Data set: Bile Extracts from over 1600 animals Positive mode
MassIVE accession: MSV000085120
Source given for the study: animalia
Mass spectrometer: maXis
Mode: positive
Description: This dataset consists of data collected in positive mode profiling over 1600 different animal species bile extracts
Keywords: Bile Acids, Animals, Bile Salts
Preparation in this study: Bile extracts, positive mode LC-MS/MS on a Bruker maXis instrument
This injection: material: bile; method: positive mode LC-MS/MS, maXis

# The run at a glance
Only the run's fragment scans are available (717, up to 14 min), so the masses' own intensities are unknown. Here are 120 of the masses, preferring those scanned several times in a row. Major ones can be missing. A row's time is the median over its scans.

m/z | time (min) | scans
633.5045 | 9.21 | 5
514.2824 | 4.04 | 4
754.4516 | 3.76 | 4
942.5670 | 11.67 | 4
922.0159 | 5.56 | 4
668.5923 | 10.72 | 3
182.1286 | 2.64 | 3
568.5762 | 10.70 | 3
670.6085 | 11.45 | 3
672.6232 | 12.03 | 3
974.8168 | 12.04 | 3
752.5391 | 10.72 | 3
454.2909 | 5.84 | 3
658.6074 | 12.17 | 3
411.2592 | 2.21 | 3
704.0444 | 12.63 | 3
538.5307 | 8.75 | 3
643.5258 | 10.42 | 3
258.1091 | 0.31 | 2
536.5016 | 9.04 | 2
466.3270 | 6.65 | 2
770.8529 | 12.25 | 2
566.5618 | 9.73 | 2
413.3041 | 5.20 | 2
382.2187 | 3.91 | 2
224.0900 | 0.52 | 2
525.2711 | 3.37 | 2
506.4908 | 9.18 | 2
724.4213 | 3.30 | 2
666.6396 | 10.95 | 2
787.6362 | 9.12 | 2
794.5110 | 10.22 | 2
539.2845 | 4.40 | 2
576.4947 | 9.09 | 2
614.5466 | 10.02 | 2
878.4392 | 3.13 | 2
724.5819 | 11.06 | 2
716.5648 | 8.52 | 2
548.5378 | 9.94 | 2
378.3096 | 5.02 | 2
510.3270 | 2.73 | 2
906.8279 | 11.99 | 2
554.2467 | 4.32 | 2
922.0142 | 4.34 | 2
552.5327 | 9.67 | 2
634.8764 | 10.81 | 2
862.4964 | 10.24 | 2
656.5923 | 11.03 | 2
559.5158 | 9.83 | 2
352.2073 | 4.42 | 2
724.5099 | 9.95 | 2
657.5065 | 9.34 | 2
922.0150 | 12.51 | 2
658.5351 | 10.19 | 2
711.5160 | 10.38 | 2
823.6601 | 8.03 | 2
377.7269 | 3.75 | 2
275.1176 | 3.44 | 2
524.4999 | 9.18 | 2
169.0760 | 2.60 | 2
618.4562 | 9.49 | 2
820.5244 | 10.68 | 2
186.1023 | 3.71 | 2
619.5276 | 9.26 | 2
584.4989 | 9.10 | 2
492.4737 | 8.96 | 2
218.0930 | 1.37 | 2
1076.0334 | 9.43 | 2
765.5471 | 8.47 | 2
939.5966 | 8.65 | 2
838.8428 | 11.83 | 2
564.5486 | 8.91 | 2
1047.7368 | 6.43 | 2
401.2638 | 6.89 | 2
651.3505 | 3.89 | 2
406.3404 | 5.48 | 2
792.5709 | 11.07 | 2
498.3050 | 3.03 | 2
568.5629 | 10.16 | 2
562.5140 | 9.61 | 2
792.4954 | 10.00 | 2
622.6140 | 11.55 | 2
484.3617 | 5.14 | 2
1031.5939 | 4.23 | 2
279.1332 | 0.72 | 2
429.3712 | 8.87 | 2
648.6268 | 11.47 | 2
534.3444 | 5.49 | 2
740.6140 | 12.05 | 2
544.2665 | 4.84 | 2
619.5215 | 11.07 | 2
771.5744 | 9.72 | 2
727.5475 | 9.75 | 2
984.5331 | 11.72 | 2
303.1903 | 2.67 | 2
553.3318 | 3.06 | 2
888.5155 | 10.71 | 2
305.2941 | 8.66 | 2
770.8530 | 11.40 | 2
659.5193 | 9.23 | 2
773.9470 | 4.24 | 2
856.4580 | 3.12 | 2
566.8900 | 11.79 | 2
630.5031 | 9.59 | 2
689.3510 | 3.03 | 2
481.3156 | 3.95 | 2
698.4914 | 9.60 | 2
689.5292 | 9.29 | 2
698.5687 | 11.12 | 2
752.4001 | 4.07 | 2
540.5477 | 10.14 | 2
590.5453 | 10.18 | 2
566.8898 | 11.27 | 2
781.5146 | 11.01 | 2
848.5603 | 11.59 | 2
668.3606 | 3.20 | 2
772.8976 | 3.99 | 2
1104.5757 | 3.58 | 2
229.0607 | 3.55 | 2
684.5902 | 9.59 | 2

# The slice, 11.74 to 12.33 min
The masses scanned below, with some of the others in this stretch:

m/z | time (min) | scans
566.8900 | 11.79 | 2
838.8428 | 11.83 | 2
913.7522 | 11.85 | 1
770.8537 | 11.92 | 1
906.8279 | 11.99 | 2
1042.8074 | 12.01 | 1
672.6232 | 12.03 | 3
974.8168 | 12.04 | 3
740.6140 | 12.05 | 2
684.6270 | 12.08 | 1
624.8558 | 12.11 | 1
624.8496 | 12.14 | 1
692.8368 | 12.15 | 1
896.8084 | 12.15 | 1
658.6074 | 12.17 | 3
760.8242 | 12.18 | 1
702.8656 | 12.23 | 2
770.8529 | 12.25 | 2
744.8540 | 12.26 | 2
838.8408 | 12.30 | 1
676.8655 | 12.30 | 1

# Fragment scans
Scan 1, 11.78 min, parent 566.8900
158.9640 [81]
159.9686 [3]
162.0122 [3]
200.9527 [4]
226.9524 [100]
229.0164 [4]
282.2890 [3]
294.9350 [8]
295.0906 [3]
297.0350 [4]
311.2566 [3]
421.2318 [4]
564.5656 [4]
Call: Likely salt cluster ion.

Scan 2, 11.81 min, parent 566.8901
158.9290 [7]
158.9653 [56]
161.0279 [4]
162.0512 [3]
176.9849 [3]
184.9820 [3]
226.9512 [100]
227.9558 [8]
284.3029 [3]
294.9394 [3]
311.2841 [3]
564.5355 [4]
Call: Likely salt cluster ion.

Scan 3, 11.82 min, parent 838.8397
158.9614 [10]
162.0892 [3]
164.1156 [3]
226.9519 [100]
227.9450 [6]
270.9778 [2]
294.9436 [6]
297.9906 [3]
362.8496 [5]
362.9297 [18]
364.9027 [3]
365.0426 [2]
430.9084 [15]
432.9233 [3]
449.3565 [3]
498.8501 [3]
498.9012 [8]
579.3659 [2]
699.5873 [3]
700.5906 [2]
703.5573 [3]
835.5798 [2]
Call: Likely salt cluster ion.

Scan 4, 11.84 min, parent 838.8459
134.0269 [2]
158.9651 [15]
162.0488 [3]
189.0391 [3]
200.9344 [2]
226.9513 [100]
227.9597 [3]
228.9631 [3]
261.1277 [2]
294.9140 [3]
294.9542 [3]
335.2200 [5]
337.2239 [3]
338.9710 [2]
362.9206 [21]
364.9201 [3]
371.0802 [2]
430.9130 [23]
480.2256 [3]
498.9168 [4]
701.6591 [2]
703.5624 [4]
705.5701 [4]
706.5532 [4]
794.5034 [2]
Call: Likely salt cluster ion: C12H8O20F6Na11+.

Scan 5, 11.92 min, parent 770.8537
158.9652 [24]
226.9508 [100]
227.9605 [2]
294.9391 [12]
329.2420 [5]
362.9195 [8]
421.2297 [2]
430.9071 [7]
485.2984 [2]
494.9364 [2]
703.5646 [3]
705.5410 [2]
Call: Likely salt cluster ion.

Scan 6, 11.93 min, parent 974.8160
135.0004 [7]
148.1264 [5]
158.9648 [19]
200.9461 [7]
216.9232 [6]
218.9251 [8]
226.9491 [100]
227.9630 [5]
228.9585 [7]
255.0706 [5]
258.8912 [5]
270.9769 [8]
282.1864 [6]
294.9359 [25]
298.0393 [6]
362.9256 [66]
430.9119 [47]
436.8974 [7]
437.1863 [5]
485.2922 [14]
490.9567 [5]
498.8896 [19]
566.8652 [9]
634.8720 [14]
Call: Tentative composition C63H108NO6+. A better scan would help confirm this. Much of the strong signal is not assigned to this ion.

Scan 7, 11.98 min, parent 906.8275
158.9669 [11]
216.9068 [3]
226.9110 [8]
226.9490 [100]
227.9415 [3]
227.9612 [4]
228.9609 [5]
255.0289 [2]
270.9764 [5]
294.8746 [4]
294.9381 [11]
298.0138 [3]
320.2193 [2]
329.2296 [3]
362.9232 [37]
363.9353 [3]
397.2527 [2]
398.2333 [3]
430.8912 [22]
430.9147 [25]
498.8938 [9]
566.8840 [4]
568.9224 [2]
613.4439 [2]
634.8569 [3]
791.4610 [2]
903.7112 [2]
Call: Likely salt cluster ion.

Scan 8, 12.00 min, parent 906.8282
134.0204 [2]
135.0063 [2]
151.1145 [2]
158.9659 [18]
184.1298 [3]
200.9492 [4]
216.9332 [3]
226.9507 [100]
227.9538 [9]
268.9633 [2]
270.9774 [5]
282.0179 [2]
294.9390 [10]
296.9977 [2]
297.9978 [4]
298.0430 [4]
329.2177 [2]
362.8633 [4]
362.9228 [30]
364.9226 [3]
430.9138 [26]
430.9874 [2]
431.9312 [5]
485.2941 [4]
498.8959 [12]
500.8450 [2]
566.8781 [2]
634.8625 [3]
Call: Likely salt cluster ion.

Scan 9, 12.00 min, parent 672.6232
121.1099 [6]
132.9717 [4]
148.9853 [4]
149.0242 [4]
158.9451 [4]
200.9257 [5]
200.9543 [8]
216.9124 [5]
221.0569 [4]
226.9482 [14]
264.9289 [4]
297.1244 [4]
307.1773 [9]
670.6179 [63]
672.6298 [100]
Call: Likely inorganic or metal-containing ion. A better scan would help confirm this.

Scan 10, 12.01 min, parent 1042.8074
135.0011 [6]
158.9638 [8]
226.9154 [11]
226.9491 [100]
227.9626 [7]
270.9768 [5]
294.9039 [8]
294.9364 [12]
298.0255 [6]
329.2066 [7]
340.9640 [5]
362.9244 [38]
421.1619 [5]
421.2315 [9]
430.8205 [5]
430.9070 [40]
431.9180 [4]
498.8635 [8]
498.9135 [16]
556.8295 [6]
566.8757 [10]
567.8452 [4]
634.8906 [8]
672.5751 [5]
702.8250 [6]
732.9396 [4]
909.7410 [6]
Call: Tentative composition C64H109NNaO8+. Another ion of the same compound would help confirm this. Much of the strong signal is not assigned to this ion.

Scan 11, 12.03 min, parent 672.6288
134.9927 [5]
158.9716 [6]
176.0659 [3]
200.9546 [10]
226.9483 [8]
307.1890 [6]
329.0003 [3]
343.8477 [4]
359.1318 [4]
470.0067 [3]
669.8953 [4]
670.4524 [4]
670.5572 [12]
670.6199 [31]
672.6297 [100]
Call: Likely inorganic or metal-containing ion. A better scan would help confirm this.

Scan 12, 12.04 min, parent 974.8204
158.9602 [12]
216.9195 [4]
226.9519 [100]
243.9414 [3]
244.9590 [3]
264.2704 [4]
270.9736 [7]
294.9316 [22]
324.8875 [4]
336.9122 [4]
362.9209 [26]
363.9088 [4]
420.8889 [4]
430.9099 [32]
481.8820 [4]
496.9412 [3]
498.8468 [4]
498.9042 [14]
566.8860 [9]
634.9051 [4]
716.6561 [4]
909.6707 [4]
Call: Tentative composition C63H108NO6+. A better scan would help confirm this. Much of the strong signal is not assigned to this ion.

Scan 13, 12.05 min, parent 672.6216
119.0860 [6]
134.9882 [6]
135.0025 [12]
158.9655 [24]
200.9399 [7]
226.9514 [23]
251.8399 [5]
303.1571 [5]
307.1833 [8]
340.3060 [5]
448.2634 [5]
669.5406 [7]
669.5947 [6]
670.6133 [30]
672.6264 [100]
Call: Likely inorganic or metal-containing ion. A better scan would help confirm this.

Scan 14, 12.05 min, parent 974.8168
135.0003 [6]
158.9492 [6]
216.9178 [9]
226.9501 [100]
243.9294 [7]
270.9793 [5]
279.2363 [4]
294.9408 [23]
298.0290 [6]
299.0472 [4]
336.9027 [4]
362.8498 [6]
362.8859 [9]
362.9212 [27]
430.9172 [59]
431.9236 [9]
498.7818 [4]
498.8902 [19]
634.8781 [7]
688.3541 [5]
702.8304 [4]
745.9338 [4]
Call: Tentative composition C63H108NO6+. A better scan would help confirm this. Much of the strong signal is not assigned to this ion.

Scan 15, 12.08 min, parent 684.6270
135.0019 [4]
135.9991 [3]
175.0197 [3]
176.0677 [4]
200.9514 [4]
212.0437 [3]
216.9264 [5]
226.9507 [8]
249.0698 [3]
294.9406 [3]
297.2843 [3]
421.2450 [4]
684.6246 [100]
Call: Tentative composition C43H83NNaO3+. Another ion of the same compound would help confirm this.

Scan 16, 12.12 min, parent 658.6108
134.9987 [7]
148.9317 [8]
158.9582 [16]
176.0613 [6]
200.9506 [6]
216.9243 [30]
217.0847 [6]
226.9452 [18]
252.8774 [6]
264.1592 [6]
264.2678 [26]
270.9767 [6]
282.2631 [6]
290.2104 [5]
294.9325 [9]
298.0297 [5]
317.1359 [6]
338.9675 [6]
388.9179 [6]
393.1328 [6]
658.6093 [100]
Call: Tentative composition C43H80NO3+. A better scan would help confirm this.

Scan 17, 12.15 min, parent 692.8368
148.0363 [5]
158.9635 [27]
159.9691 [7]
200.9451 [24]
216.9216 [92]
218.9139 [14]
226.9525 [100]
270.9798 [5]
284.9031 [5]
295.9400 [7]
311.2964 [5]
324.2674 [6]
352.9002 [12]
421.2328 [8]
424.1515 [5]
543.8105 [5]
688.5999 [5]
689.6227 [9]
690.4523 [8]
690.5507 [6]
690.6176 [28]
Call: Likely inorganic or metal-containing ion.

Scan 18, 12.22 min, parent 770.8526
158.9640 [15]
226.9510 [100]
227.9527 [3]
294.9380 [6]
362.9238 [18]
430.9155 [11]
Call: Likely salt cluster ion. A better scan would help confirm this.

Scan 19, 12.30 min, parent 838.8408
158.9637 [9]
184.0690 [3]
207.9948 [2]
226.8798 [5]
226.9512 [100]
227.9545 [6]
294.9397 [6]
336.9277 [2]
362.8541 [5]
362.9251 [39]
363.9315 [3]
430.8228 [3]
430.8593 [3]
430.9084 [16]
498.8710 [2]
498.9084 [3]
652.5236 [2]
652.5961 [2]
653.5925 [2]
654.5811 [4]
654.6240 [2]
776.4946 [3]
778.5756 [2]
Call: Likely salt cluster ion.

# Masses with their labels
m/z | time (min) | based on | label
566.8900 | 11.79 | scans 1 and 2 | probably a salt cluster ion
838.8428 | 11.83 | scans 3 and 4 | probably a salt cluster ion
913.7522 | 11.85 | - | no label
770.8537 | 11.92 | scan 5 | probably a salt cluster ion
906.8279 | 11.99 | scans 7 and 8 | probably a salt cluster ion
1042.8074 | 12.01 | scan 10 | tentatively C64H109NNaO8+ (the spectrum may be mixed)
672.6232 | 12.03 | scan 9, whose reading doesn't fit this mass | no label
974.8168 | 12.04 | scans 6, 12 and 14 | tentatively C63H108NO6+ (the spectrum may be mixed)
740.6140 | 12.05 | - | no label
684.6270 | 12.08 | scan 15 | tentatively C43H83NNaO3+
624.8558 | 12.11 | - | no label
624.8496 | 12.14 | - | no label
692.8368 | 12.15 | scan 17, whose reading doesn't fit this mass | no label
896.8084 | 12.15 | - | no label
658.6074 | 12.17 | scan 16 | tentatively C43H80NO3+
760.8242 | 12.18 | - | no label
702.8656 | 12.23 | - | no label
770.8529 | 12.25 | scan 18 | probably a salt cluster ion
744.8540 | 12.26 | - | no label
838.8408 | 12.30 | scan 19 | probably a salt cluster ion
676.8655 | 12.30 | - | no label